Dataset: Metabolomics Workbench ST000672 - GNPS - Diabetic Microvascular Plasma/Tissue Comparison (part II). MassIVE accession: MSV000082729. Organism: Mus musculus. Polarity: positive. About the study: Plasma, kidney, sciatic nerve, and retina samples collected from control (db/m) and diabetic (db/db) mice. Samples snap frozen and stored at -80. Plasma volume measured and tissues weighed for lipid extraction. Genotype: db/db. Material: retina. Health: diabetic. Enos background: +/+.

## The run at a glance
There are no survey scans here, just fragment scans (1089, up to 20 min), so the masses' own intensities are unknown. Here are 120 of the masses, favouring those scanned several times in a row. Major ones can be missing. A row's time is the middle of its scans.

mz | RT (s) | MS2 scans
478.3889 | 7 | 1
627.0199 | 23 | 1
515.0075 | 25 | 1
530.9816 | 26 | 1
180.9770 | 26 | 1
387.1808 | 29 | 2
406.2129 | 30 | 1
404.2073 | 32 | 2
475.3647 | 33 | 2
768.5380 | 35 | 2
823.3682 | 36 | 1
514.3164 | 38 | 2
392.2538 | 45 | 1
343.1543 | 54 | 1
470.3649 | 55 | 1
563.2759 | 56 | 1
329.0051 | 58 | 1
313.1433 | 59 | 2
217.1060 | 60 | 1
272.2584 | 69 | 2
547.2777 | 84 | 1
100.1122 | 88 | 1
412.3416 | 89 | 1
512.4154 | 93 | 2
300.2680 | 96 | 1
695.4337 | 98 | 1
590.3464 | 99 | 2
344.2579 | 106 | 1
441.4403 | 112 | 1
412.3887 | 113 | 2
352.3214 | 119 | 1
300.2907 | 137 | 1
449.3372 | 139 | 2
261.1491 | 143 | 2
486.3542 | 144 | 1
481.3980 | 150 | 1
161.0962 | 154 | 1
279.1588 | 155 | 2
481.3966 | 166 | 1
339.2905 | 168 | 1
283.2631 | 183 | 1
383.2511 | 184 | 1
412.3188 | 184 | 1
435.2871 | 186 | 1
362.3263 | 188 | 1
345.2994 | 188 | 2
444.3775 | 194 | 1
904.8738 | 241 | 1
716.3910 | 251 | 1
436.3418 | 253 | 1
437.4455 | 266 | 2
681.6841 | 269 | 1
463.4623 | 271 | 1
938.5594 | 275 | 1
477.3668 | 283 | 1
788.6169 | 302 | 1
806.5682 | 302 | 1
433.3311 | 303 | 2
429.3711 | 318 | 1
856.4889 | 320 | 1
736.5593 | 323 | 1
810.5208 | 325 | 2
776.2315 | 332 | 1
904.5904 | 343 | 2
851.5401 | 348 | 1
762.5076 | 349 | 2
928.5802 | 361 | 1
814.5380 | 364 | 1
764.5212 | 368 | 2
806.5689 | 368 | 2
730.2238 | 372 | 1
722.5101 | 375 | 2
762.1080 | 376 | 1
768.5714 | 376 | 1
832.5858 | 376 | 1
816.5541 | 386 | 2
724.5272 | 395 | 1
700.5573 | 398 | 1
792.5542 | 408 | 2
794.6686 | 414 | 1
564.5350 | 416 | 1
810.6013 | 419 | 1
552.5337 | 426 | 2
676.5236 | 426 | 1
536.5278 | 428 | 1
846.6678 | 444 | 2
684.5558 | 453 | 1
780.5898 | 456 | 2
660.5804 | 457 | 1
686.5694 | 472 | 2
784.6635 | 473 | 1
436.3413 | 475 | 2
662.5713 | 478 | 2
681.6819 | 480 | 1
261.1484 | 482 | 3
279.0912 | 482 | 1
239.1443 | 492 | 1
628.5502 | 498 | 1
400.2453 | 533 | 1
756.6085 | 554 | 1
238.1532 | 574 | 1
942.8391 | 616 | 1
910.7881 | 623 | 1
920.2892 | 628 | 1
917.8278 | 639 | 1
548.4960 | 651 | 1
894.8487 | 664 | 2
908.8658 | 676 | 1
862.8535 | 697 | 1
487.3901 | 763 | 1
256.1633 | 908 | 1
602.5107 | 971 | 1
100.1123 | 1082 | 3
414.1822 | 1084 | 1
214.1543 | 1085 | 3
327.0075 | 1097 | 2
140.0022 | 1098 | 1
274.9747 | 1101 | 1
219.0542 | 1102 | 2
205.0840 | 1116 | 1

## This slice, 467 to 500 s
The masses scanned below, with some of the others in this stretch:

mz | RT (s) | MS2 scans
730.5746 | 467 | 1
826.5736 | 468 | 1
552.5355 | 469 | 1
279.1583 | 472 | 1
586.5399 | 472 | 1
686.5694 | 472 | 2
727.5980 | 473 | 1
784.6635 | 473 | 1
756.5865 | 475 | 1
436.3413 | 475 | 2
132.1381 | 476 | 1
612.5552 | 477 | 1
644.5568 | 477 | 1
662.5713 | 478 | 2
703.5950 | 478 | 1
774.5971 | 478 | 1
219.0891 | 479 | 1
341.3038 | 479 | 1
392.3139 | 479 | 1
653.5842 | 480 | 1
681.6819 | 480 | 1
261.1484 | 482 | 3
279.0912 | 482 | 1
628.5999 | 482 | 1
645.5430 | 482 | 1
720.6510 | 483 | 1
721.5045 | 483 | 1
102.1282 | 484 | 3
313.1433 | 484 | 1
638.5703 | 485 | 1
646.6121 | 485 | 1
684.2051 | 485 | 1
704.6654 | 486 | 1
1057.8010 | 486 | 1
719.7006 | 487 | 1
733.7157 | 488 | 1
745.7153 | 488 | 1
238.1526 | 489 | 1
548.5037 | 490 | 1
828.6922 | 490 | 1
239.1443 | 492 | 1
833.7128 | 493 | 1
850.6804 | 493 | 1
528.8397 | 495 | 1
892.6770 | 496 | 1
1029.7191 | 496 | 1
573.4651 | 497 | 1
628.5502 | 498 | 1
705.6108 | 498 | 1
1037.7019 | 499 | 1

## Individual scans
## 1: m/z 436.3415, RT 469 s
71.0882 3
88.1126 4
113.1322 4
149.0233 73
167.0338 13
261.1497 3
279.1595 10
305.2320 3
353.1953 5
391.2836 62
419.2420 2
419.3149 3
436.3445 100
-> Ion C26H46NO4+, likely [M+NH4]+ of C26H42O4; structure open. Confidence 0.94. Class: Benzene and substituted derivatives.

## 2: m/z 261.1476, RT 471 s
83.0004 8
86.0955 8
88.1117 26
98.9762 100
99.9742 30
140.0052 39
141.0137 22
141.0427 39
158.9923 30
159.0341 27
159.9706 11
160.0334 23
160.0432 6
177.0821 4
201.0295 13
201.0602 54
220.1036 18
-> By mass alone: 88.1117 C5H14N+, 86.0955 C5H12N+. Formula: undetermined. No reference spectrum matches.

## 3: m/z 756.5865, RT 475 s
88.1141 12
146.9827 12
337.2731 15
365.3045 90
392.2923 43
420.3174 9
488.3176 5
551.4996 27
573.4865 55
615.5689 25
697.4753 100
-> Losses from the precursor: C2H8NO4P to 615.5689. Tentative composition C43H83NO7P+. Confidence 0.86. Class: Glycerophospholipids.

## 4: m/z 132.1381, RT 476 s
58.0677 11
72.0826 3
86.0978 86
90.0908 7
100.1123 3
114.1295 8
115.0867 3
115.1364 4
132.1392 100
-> The ion is C7H18NO+. A better scan would help confirm this.

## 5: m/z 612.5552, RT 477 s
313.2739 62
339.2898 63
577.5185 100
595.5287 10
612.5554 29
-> Fragments are those of a diacylglycerol. Mass fits DG 16:0_18:1, C37H70O5, as [M+NH4]+.

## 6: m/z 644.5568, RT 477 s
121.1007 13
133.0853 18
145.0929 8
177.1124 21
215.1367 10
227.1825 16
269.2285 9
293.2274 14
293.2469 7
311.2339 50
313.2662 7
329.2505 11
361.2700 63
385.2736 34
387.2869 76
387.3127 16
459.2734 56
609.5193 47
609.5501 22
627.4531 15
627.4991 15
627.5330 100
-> Losses from the precursor: NH3 to 627.5330, H2O + NH3 to 609.5193. Tentative composition C41H74NO4+. A better scan would help confirm this.

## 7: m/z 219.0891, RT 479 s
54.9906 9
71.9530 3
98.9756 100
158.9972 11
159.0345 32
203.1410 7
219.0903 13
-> Reads as metal adduct ion. Confidence 0.71.

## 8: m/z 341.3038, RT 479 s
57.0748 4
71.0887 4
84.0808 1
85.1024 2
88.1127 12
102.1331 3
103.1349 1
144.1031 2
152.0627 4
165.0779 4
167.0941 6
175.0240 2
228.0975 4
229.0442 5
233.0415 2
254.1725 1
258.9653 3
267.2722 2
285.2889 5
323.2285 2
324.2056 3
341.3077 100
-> By mass alone: 88.1127 C5H14N+, 85.1024 C6H13+, 84.0808 C5H10N+. Formula: undetermined. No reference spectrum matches.

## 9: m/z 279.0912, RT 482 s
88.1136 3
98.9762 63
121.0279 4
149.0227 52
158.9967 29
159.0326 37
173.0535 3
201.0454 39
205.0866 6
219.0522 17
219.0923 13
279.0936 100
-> Reads as metal adduct ion. Confidence 0.56.

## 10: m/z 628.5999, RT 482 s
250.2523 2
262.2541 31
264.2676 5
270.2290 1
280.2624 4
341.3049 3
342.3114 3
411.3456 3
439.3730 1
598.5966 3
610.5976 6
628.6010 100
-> Ion C42H78NO2+, likely [M+H-H2O]+ of C42H79NO3; structure open. Confidence 0.96.

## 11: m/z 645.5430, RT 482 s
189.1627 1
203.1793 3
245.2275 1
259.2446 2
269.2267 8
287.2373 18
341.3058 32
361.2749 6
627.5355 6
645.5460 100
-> The ion is C41H73O5+. Confidence 0.99. Class: Glycerolipids.

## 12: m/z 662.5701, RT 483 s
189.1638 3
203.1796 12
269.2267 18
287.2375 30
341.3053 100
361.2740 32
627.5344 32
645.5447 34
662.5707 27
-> Lipid: DG 18:0_20:4 (C41H72O5, [M+NH4]+).

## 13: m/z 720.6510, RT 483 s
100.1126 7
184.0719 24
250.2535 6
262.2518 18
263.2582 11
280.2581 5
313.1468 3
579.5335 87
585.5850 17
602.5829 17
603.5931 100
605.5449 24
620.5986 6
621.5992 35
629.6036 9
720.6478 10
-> Tentative composition C45H86NO5+. Confidence 0.78.
Structure candidates for C45H85NO5 [M+H]+, most likely first: 0.24 CCCCCCCCC=CCCCCCCCC(=O)OCC(COCCN(CC)CC)OC(=O)CCCCCCCC=CCCCCCCCC | 0.76 other

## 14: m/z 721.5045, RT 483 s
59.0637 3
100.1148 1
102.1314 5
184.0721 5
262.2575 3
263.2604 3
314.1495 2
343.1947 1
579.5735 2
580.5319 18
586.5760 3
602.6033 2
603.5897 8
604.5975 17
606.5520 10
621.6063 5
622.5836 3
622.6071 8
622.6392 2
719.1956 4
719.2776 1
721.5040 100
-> Tentative composition C44H70N2O4P+. This ion alone may not settle the call.

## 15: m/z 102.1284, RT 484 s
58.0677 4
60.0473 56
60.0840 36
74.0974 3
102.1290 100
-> Tentative composition C6H16N+.

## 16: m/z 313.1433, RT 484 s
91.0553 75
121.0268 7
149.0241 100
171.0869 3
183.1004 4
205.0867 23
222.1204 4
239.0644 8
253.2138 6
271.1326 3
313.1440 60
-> [M+H]+ of C19H20O4; probably Benzyl butyl phthalate, CCCCOC(=O)c1ccccc1C(=O)OCc1ccccc1 or a near isomer. Confidence 0.81. Class: Benzene and substituted derivatives.
Structure candidates for C19H20O4 [M+H]+, most likely first: 0.45 Benzyl butyl phthalate, CCCCOC(=O)c1ccccc1C(=O)OCc1ccccc1 | 0.55 other

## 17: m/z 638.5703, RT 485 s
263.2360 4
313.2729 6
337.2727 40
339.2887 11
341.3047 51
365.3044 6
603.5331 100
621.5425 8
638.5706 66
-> The fragments point to diacylglycerol: DG 18:0_18:2, C39H72O5, [M+NH4]+.

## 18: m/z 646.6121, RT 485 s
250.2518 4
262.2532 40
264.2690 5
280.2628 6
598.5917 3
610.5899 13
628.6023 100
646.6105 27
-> Comes out with scan 10, and the two masses fit one molecule, C42H79NO3, as [M+H-H2O]+ there and [M+H]+ here. That would make the ion C42H80NO3+.

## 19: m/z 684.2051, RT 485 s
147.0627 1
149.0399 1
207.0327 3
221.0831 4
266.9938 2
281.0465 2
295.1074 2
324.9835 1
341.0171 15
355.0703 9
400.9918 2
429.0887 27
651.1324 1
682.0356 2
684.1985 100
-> Reads as siloxane background ion. Confidence 0.95.

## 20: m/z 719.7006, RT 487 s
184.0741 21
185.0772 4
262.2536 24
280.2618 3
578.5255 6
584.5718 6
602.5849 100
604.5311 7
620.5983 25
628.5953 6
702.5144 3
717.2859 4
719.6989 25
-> Candidate ion formulas, none certain: C46H91N2O3+, score 0.19. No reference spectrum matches.

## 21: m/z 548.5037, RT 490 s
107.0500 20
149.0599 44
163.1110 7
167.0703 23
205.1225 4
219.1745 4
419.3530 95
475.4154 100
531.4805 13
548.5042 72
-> The ion is C35H66NO3+. Confidence 1.00. Class: Fatty Acyls.

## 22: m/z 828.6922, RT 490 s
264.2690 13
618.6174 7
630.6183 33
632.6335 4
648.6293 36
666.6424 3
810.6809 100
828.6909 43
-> Ion C48H94NO9+, likely [M+H]+ of C48H93NO9; structure open. Confidence 1.00. Class: Sphingolipids.

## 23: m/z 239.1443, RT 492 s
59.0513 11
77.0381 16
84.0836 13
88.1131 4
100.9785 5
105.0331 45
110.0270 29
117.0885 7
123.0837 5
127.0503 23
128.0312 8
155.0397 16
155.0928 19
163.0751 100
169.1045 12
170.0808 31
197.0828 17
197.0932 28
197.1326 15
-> By mass alone: 77.0381 C6H5+. Formula: undetermined. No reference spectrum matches.

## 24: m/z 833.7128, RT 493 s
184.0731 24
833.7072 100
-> Tentative composition C47H98N2O7P+. Confidence 0.68.

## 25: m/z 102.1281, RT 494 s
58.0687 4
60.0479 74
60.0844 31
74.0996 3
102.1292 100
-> Tentative composition C6H16N+. Some main peaks are unassigned, so the spectrum may be mixed.

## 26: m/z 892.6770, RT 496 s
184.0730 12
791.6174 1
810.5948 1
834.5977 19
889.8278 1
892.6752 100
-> Fragments are those of a phosphatidylcholine. Mass fits PC 44:5, C52H94NO8P, as [M+H]+. Sum composition; the individual chains are not resolved.

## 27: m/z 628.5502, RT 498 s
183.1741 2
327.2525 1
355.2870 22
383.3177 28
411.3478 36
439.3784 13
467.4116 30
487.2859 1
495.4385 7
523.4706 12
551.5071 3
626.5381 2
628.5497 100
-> Level 3: TG 34:0 | C37H70O6 | [M+NH4]+. Only the total of carbons and double bonds is known.

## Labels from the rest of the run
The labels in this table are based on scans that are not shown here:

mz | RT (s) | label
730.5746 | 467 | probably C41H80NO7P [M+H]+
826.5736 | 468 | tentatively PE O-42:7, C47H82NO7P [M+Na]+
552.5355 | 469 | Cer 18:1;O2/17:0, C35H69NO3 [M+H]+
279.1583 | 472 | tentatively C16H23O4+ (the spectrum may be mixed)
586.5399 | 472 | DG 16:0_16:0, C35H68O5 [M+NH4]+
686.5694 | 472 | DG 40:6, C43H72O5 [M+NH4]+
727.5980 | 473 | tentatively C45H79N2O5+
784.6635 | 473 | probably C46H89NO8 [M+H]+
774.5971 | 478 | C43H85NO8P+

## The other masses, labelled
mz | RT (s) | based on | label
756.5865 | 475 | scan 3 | tentatively C43H83NO7P+
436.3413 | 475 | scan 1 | probably C26H42O4 [M+NH4]+
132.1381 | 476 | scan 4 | probably C7H18NO+
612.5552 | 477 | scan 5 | DG 16:0_18:1, C37H70O5 [M+NH4]+
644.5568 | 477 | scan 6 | tentatively C41H74NO4+
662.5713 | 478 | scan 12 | DG 18:0_20:4, C41H72O5 [M+NH4]+
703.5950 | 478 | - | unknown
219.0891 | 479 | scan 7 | probably a metal adduct ion
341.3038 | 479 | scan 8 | unknown
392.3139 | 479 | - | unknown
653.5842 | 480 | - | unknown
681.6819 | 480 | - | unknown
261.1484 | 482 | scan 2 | unknown
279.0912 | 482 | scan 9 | probably a metal adduct ion
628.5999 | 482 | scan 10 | probably C42H79NO3 [M+H-H2O]+
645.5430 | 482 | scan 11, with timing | probably [M+H]+ of the molecule that gives 662.5713 (DG 18:0_20:4)
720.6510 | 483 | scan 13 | tentatively C45H86NO5+
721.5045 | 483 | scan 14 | tentatively C44H70N2O4P+
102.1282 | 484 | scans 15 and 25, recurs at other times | tentatively C6H16N+ (perhaps background, or a peak's tail)
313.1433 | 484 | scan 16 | likely Benzyl butyl phthalate or an isomer, C19H20O4 [M+H]+, usually a lab contaminant
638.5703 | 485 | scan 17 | DG 18:0_18:2, C39H72O5 [M+NH4]+
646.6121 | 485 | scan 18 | C42H80NO3+
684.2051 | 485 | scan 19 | probably a siloxane background ion
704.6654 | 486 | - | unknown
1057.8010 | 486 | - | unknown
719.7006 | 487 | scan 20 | unknown
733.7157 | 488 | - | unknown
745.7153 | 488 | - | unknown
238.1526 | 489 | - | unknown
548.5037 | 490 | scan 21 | C35H66NO3+
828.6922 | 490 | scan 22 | probably C48H93NO9 [M+H]+
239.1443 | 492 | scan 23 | unknown
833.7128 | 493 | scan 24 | tentatively C47H98N2O7P+
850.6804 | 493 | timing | probably [M+Na]+ of the molecule that gives 828.6922 (C48H93NO9)
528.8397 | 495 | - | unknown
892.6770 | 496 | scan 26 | PC 44:5, C52H94NO8P [M+H]+
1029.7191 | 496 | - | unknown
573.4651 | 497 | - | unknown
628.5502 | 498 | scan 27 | TG 34:0, C37H70O6 [M+NH4]+
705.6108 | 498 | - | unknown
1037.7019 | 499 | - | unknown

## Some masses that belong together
- At 478 s, 2 masses probably come from one molecule, DG 18:0_20:4 (C41H72O5): 662.5713 [M+NH4]+ and 645.5430 [M+H]+.
- At 490 s, 2 masses probably come from one molecule, C48H93NO9: 828.6922 [M+H]+ and 850.6804 [M+Na]+.